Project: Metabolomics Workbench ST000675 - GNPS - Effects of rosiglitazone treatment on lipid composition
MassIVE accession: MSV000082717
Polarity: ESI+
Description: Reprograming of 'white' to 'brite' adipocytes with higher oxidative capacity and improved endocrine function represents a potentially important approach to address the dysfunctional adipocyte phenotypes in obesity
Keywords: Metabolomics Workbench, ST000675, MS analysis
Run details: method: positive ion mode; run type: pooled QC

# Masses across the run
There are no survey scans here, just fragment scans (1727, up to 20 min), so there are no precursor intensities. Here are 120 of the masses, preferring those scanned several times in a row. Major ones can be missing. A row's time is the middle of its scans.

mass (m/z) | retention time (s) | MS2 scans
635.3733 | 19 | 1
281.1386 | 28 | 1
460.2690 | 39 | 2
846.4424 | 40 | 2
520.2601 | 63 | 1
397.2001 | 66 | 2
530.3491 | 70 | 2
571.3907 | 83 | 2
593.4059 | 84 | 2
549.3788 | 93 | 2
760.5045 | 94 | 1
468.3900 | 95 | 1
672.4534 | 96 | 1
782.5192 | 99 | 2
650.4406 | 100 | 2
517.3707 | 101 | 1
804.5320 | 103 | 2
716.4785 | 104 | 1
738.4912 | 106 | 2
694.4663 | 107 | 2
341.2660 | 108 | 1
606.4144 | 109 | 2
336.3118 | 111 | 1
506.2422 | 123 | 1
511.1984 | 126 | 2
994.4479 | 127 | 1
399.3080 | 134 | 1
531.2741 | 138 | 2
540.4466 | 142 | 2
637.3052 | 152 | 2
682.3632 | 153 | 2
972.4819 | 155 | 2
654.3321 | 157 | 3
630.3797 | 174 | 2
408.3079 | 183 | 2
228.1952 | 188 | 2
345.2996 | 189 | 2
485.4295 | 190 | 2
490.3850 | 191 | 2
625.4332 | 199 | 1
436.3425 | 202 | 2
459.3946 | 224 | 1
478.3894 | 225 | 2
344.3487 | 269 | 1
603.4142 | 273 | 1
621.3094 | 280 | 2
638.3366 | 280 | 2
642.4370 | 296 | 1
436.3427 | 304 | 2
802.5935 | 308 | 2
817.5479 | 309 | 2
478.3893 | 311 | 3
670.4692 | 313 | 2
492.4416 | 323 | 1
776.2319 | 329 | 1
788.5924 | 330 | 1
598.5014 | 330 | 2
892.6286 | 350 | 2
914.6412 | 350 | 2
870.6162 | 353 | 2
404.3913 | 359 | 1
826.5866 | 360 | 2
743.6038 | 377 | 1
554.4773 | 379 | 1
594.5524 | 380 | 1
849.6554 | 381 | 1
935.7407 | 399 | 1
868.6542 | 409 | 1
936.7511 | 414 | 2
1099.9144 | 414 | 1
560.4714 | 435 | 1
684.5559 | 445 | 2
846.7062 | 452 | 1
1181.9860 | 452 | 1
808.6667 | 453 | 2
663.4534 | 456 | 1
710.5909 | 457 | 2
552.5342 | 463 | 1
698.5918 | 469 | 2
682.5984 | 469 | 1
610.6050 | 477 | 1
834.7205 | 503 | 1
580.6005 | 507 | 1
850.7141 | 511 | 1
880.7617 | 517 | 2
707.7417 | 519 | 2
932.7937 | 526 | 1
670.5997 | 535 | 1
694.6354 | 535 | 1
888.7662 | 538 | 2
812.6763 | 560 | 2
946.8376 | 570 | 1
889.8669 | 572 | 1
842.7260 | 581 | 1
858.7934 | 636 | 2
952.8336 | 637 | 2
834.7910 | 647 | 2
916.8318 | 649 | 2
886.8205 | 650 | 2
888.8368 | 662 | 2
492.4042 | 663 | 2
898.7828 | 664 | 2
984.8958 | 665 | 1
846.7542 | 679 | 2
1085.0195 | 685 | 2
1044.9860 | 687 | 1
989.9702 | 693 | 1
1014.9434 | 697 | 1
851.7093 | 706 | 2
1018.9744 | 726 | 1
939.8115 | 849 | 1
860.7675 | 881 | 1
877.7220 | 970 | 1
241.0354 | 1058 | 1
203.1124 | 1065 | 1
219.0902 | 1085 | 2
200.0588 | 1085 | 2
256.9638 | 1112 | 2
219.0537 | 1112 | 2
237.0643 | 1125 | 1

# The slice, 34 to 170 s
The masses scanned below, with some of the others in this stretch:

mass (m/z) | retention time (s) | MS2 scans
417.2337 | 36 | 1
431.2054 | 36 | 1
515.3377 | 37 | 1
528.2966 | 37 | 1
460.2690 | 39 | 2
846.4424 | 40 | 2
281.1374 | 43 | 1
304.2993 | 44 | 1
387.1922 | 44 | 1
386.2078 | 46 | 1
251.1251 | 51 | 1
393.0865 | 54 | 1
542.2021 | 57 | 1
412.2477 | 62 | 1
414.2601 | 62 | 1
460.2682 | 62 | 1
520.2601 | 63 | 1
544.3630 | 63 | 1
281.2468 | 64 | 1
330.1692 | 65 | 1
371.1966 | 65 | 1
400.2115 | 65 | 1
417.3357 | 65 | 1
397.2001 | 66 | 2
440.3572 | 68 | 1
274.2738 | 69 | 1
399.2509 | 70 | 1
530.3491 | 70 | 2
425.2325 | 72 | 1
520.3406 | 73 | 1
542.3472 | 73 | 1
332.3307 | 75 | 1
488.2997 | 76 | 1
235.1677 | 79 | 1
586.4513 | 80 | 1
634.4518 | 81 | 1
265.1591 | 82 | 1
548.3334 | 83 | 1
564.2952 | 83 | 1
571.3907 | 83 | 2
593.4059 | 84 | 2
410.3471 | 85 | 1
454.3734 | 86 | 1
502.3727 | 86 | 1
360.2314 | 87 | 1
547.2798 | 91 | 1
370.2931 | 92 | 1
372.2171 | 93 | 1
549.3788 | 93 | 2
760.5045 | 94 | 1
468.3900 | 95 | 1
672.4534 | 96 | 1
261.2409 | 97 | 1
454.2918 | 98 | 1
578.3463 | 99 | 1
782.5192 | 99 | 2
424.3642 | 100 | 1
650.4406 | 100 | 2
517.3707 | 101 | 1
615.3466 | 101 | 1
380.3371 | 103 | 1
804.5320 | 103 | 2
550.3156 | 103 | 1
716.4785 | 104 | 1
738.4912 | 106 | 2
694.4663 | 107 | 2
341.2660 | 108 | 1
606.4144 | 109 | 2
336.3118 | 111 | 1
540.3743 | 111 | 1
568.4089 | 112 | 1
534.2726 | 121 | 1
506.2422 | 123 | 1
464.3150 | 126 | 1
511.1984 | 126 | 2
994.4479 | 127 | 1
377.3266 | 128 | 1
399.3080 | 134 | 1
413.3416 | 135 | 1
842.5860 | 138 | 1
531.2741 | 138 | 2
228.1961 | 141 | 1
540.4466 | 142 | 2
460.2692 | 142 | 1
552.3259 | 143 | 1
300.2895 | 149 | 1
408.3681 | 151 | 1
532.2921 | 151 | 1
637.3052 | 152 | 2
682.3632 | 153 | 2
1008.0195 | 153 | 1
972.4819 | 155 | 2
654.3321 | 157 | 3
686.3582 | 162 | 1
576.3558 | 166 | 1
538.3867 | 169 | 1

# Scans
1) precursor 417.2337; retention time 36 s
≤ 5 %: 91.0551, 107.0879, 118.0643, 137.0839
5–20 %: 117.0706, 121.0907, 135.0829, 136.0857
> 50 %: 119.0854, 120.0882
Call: Small ions: 119.0854 C9H11+, 117.0706 C9H9+.

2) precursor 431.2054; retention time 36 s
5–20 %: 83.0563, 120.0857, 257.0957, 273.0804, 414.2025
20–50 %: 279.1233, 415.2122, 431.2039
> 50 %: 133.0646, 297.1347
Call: C24H31O7+; most likely C24H30O7 as [M+H]+. No structure assigned. Confidence 0.95.
Peaks:
- 133.0646 C9H9O+
- 279.1233 C15H19O5+
- 297.1347 C15H21O6+
- 414.2025 C24H30O6+•
- 431.2039 C24H31O7+ precursor

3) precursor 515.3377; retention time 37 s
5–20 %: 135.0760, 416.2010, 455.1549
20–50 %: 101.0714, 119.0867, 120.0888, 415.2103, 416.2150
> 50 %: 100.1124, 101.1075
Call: Small ions: 119.0867 C9H11+, 101.1075 C5H13N2+, 101.0714 C4H9N2O+, 100.1124 C6H14N+.

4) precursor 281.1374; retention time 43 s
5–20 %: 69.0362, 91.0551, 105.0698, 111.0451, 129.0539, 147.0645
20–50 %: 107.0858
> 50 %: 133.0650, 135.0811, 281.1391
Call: The ion is C15H21O5+. Confidence 0.99.
Peaks:
- 91.0551 C7H7+
- 105.0698 C8H9+
- 107.0858 C8H11+
- 111.0451 C6H7O2+
- 133.0650 C9H9O+
- 135.0811 C9H11O+
- 281.1391 C15H21O5+ precursor

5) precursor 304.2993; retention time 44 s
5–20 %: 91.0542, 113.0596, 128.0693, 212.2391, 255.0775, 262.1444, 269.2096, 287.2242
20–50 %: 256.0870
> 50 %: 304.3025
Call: Best ion formula, uncertain: C21H38N+.

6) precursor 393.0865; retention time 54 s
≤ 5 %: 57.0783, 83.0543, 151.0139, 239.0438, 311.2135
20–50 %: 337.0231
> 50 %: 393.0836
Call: Formula candidates: C16H17N4O6S+ 0.11. Precursor loses C4H8 to 337.0231.

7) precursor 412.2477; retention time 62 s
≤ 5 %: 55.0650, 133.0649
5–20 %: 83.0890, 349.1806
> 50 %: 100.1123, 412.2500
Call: Formula candidates: C25H34NO4+ 0.35. Small ions: 100.1123 C6H14N+.

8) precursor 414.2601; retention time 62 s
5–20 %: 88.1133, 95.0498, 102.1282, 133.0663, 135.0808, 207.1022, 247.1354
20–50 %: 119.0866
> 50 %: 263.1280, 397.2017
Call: Small ions: 119.0866 C9H11+, 102.1282 C6H16N+, 95.0498 C6H7O+, 88.1133 C5H14N+.

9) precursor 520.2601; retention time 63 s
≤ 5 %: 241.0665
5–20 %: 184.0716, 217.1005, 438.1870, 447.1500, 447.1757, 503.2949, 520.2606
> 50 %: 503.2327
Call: Formula candidates: C33H34N3O3+ 0.69. Top candidate: [M+H]+ of C33H33N3O3. Under C33H34N3O3+: assigned ions: 503.2327 C33H31N2O3+, 438.1870 C32H24NO+, 217.1005 C17H13+, 184.0716 C7H10N3O3+. Precursor loses NH3 to 503.2327.

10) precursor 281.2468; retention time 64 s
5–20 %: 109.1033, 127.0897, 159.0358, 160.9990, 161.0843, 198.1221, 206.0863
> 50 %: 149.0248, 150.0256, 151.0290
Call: Best ion formula, uncertain: C18H33O2+. This scan alone may not settle the call. Some main peaks are unassigned, so the spectrum may be mixed.

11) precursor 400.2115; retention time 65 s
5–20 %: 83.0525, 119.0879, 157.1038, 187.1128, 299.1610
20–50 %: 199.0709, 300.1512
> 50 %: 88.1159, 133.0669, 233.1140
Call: Best ion formula, uncertain: C23H30NO5+. This scan alone may not settle the call. Some main peaks are unassigned, so the spectrum may be mixed.

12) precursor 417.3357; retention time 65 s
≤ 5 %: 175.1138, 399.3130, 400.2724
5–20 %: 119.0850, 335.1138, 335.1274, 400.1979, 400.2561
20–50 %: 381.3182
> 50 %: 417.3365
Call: C27H45O3+; most likely C27H44O3 as [M+H]+. No structure assigned.

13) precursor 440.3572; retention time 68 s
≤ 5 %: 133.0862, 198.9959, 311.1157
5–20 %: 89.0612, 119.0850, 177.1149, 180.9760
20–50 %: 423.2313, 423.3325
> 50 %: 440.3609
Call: Best ion formula, uncertain: C22H50NO7+. Confidence 0.89. Class: Organooxygen compounds. This scan alone may not settle the call.
Peaks:
- 119.0850 C9H11+
- 133.0862 C6H13O3+
- 177.1149 C11H15NO+•
- 423.3325 C22H47O7+ (NH3 lost)
- 440.3609 C22H50NO7+ precursor

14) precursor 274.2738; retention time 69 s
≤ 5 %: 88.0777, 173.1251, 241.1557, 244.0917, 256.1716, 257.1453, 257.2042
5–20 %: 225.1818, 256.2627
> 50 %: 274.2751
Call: Best ion formula, uncertain: C16H36NO2+.

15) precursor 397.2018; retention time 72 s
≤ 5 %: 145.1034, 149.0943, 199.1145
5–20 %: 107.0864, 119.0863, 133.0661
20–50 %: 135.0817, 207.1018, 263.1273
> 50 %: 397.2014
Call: Best ion formula, uncertain: C24H29O5+. Confidence 0.58.
Ranked candidates for C24H30O6 [M+H-H2O]+:
- Dimethyldibenzylidene sorbitol, Cc1ccc(C2OC3COC(c4ccc(C)c(C)c4)OC3C(C(O)CO)O2)cc1C, p=10%
- Cc1cc(C)cc(C2OC3COC(c4cc(C)cc(C)c4)OC3C(C(O)CO)O2)c1, p=3%
- not listed, p=87%
Peaks:
- 107.0864 C8H11+
- 119.0863 C9H11+
- 133.0661 C9H9O+
- 135.0817 C9H11O+
- 207.1018 C12H15O3+
- 263.1273 C15H19O4+
- 397.2014 C24H29O5+ precursor

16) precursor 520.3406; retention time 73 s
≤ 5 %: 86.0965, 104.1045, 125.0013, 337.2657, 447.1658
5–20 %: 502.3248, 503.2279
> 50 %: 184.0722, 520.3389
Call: The ion is C26H51NO7P+. This scan alone may not settle the call.

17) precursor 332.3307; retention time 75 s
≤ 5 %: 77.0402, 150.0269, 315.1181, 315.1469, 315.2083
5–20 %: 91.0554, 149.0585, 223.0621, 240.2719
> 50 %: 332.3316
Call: The ion is C23H42N+. This scan alone may not settle the call.

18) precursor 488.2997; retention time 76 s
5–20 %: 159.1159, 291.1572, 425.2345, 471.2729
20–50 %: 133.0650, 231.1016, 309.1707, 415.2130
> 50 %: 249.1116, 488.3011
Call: Best ion formula, uncertain: C28H42NO6+. Confidence 0.89.
Peaks:
- 133.0650 C9H9O+
- 231.1016 C14H15O3+
- 249.1116 C14H17O4+
- 309.1707 C17H25O5+
- 415.2130 C24H31O6+ (C4H11N lost)
- 425.2345 C26H33O5+
- 471.2729 C28H39O6+ (NH3 lost)
- 488.3011 C28H42NO6+ precursor

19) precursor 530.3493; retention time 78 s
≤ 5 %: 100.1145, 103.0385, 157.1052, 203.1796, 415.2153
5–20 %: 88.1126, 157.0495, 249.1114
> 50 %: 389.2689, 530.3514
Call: Formula candidates: C31H48NO6+ 0.51. Under C31H48NO6+: fragments: 415.2153 C24H31O6+, 389.2689 C24H37O4+, 249.1114 C14H17O4+, 157.0495 C7H9O4+, 103.0385 C4H7O3+, 88.1126 C5H14N+.

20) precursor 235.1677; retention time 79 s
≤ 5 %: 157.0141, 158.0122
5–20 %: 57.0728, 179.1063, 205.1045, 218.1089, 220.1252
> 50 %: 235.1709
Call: [M+H]+ of C15H22O2; a weak lead is 3,5-Ditert-butyl-4-hydroxybenzaldehyde, CC(C)(C)c1cc(C=O)cc(C(C)(C)C)c1O or something close to it.

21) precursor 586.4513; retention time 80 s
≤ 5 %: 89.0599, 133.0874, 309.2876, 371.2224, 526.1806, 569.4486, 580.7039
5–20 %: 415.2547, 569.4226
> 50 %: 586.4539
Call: The ion is C29H64NO10+. This scan alone may not settle the call.

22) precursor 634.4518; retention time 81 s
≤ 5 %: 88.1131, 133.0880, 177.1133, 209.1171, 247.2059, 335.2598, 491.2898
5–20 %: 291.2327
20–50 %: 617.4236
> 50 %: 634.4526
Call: The ion is C33H64NO10+.

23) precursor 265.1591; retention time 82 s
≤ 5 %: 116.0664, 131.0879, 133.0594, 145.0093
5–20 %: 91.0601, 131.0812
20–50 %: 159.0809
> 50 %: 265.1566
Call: Formula candidates: C19H21O+ 0.25. Small ions: 131.0812 C5H11N2O2+.

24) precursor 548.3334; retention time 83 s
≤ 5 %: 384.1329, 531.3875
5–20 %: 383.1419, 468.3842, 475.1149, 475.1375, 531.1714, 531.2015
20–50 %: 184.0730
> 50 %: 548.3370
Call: Best ion formula, uncertain: C27H51NO8P+. This scan alone may not settle the call.

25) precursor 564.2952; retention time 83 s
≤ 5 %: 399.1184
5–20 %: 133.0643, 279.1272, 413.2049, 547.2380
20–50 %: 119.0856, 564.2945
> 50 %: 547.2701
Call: Best ion formula, uncertain: C33H42NO7+. Confidence 0.57.
Peaks:
- 119.0856 C9H11+
- 133.0643 C9H9O+
- 547.2701 C33H39O7+ (NH3 lost)
- 564.2945 C33H42NO7+ precursor

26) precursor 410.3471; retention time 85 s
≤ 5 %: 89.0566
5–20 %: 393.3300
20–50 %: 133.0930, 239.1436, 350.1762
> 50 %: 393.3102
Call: Best ion formula, uncertain: C21H48NO6+. This scan alone may not settle the call.

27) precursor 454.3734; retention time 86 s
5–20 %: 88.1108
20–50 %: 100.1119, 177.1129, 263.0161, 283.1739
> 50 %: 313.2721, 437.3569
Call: Best ion formula, uncertain: C23H52NO7+. This scan alone may not settle the call.

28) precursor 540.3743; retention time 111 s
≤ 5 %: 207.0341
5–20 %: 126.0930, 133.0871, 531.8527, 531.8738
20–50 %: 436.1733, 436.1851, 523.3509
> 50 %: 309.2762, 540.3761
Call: Precursor loses NH3 to 523.3509. Small ions: 133.0871 C6H13O3+.

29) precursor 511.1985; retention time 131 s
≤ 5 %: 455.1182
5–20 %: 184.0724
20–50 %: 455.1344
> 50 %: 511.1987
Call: C23H38NaO7P2+; most likely C23H38O7P2 as [M+Na]+. No structure assigned. Another ion of the same compound would help confirm this. Confidence 0.72.
Peaks:
- 455.1344 C19H30NaO7P2+ (C4H8 lost)
- 511.1987 C23H38NaO7P2+ precursor

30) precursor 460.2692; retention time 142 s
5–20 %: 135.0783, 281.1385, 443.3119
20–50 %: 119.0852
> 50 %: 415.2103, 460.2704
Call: Best ion formula, uncertain: C26H38NO6+. Confidence 0.59.
Peaks:
- 119.0852 C9H11+
- 281.1385 C15H21O5+
- 415.2103 C24H31O6+ (C2H7N lost)
- 460.2704 C26H38NO6+ precursor

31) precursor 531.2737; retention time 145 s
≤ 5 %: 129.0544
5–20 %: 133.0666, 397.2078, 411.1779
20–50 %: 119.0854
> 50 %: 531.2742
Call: Best ion formula, uncertain: C33H39O6+. Another ion of the same compound would help confirm this. Confidence 0.75.
Peaks:
- 119.0854 C9H11+
- 129.0544 C6H9O3+
- 531.2742 C33H39O6+ precursor

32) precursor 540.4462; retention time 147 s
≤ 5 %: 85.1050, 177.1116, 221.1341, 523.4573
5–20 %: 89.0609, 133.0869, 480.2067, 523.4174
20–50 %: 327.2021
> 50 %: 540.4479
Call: C28H62NO8+; most likely C28H58O8 as [M+NH4]+. No structure assigned. Confidence 0.85.
Ranked candidates for C28H58O8 [M+NH4]+:
- CCCCCCCCCCCCCCOCCOCCOCCOCCOCCOCCOCCO, p=26%
- CCCCCCCCCCCCC(C)OCCOCCOCCOCCOCCOCCOCCO (in silico), p=6%
- not listed, p=68%
Peaks:
- 327.2021 C14H31O8+
- 540.4479 C28H62NO8+ precursor

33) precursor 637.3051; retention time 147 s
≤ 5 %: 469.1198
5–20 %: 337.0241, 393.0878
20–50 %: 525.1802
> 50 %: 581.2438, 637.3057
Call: Best ion formula, uncertain: C33H51O8P2+. Another ion of the same compound would help confirm this. Confidence 0.76.
Peaks:
- 337.0241 C11H15O8P2+
- 393.0878 C15H23O8P2+
- 469.1198 C21H27O8P2+
- 525.1802 C25H35O8P2+
- 581.2438 C29H43O8P2+ (C4H8 lost)
- 637.3057 C33H51O8P2+ precursor

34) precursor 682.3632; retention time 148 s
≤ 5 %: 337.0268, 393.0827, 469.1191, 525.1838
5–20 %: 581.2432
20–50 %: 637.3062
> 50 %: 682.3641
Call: Formula candidates: C31H56NO15+ 0.36. Precursor loses C2H7N to 637.3062.

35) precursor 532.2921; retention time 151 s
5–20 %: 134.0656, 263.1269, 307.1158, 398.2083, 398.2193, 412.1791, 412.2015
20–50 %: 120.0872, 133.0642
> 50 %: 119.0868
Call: Small ions: 119.0868 C9H11+.

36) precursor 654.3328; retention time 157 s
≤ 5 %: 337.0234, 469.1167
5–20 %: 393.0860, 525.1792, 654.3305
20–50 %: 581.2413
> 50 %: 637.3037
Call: Tentatively CC(C)(C)c1ccc(OP2(=O)OCC3(CO2)COP(=O)(Oc2ccc(C(C)(C)C)cc2C(C)(C)C)OC3)c(C(C)(C)C)c1 (C33H50O8P2, [M+NH4]+). Confidence 0.63.
Ranked candidates for C33H50O8P2 [M+NH4]+:
- CC(C)(C)c1ccc(OP2(=O)OCC3(CO2)COP(=O)(Oc2ccc(C(C)(C)C)cc2C(C)(C)C)OC3)c(C(C)(C)C)c1, p=63%
- not listed, p=37%
Peaks:
- 337.0234 C11H15O8P2+
- 393.0860 C15H23O8P2+
- 469.1167 C21H27O8P2+
- 525.1792 C25H35O8P2+
- 581.2413 C29H43O8P2+ (C4H11N lost)
- 637.3037 C33H51O8P2+ (NH3 lost)
- 654.3305 C33H54NO8P2+ precursor

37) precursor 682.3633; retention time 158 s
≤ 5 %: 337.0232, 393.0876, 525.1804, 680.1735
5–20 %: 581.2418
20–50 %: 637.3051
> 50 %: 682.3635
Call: Formula candidates: C35H56NO10S+ 0.19. Precursor loses C2H7N to 637.3051.

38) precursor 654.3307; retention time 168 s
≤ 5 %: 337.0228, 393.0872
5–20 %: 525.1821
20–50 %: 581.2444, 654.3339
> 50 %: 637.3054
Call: Tentatively CC(C)(C)c1ccc(OP2(=O)OCC3(CO2)COP(=O)(Oc2ccc(C(C)(C)C)cc2C(C)(C)C)OC3)c(C(C)(C)C)c1 (C33H50O8P2, [M+NH4]+). Confidence 0.63.
Ranked candidates for C33H50O8P2 [M+NH4]+:
- CC(C)(C)c1ccc(OP2(=O)OCC3(CO2)COP(=O)(Oc2ccc(C(C)(C)C)cc2C(C)(C)C)OC3)c(C(C)(C)C)c1, p=63%
- not listed, p=37%
Peaks:
- 525.1821 C25H35O8P2+
- 581.2444 C29H43O8P2+ (C4H11N lost)
- 637.3054 C33H51O8P2+ (NH3 lost)
- 654.3339 C33H54NO8P2+ precursor

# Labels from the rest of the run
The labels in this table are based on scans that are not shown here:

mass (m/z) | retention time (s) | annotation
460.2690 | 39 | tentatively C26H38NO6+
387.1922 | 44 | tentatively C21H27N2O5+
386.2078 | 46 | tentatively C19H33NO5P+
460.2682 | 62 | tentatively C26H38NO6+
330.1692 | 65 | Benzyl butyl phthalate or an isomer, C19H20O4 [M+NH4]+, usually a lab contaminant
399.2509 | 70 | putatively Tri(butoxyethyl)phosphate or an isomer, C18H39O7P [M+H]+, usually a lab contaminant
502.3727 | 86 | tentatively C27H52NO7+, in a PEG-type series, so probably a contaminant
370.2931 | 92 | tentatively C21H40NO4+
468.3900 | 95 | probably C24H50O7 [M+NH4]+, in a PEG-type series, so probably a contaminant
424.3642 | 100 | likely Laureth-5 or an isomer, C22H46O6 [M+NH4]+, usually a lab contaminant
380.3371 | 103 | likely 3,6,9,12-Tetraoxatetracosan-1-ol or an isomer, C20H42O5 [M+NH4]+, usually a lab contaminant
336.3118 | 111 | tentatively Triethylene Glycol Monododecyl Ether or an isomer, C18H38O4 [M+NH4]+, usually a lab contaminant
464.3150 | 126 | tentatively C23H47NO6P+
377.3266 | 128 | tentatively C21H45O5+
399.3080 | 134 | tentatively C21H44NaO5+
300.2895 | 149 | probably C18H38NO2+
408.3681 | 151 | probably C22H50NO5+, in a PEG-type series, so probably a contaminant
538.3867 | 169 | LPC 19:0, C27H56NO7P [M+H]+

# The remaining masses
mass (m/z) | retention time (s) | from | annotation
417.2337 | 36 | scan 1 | not assigned
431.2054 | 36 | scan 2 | probably C24H30O7 [M+H]+
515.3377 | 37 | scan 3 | not assigned
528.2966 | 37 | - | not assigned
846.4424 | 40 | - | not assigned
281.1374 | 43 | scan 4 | C15H21O5+
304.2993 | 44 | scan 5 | tentatively C21H38N+
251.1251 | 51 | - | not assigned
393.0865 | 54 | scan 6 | not assigned
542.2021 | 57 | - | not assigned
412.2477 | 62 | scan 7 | not assigned
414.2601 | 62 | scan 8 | not assigned
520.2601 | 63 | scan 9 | not assigned
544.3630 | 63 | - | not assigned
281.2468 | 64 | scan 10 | tentatively C18H33O2+ (the spectrum may be mixed)
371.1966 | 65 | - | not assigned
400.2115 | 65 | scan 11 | tentatively C23H30NO5+ (the spectrum may be mixed)
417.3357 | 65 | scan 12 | probably C27H44O3 [M+H]+
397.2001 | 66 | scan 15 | tentatively C24H29O5+
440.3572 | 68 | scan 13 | tentatively C22H50NO7+
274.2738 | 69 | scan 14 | tentatively C16H36NO2+
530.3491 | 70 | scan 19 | not assigned
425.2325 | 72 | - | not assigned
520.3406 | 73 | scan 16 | probably C26H51NO7P+
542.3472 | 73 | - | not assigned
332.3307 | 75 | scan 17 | probably C23H42N+
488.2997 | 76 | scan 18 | tentatively C28H42NO6+
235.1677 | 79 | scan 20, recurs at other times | tentatively 3,5-Ditert-butyl-4-hydroxybenzaldehyde or an isomer, C15H22O2 [M+H]+, usually a lab contaminant (perhaps background, or a peak's tail)
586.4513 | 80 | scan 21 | probably C29H64NO10+
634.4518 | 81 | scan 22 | probably C33H64NO10+, in a PEG-type series, so probably a contaminant
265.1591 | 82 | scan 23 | not assigned
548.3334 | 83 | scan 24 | tentatively C27H51NO8P+
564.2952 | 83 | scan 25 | tentatively C33H42NO7+
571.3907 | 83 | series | likely an ethoxylated polymer, in a series 44.026 Da apart in neutral mass
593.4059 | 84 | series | likely an ethoxylated polymer, in a series 44.026 Da apart in neutral mass
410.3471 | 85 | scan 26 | tentatively C21H48NO6+
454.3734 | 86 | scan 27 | tentatively C23H52NO7+
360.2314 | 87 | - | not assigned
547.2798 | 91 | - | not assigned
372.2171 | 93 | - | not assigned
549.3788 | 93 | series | likely an ethoxylated polymer, in a series 44.026 Da apart in neutral mass
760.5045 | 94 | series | likely an ethoxylated polymer, in a series 44.026 Da apart in neutral mass
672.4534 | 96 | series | likely an ethoxylated polymer, in a series 44.026 Da apart in neutral mass
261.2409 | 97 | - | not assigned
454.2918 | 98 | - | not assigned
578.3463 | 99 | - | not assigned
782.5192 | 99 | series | likely an ethoxylated polymer, in a series 44.026 Da apart in neutral mass
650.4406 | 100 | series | likely an ethoxylated polymer, in a series 44.026 Da apart in neutral mass
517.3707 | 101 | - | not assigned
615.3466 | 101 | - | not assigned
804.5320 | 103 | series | likely an ethoxylated polymer, in a series 44.026 Da apart in neutral mass
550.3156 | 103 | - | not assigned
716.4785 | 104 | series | likely an ethoxylated polymer, in a series 44.026 Da apart in neutral mass
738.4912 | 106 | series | likely an ethoxylated polymer, in a series 44.026 Da apart in neutral mass
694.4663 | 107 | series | likely an ethoxylated polymer, in a series 44.026 Da apart in neutral mass
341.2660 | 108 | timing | probably [M+Na]+ of the molecule that gives 336.3118 (tentatively Triethylene Glycol Monododecyl Ether or an isomer), usually a lab contaminant
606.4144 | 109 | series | likely an ethoxylated polymer, in a series 44.026 Da apart in neutral mass
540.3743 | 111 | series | likely an ethoxylated polymer, in a series 44.026 Da apart in neutral mass
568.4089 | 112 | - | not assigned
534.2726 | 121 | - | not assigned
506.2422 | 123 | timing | probably [M+NH4]+ of the molecule that gives 511.1984 (C23H38O7P2)
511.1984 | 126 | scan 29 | probably C23H38O7P2 [M+Na]+
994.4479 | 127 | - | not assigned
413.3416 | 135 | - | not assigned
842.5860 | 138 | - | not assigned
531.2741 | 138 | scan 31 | tentatively C33H39O6+
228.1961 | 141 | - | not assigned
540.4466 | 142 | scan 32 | probably C28H58O8 [M+NH4]+, in a PEG-type series, so probably a contaminant
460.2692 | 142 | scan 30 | tentatively C26H38NO6+
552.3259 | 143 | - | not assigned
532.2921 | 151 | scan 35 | not assigned
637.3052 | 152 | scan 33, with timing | probably [M+H]+ of the molecule that gives 654.3321 (C33H50O8P2), usually a lab contaminant
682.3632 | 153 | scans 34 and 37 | not assigned
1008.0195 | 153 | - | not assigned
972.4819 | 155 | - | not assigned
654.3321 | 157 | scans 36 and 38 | tentatively CC(C)(C)c1ccc(OP2(=O)OCC3(CO2)COP(=O)(Oc2ccc(C(C)(C)C)cc2C(C)(C)C)OC3)c(C(C)(C)C)c1, C33H50O8P2 [M+NH4]+, usually a lab contaminant
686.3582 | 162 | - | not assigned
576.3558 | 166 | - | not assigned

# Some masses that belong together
- At 111 s, 2 masses probably come from one molecule, tentatively Triethylene Glycol Monododecyl Ether or an isomer (C18H38O4), usually a lab contaminant: 336.3118 [M+NH4]+ and 341.2660 [M+Na]+.
- At 126 s, 2 masses probably come from one molecule, C23H38O7P2: 511.1984 [M+Na]+ and 506.2422 [M+NH4]+.
- At 157 s, 2 masses probably come from one molecule, tentatively CC(C)(C)c1ccc(OP2(=O)OCC3(CO2)COP(=O)(Oc2ccc(C(C)(C)C)cc2C(C)(C)C)OC3)c(C(C)(C)C)c1 (C33H50O8P2), usually a lab contaminant: 654.3321 [M+NH4]+ and 637.3052 [M+H]+.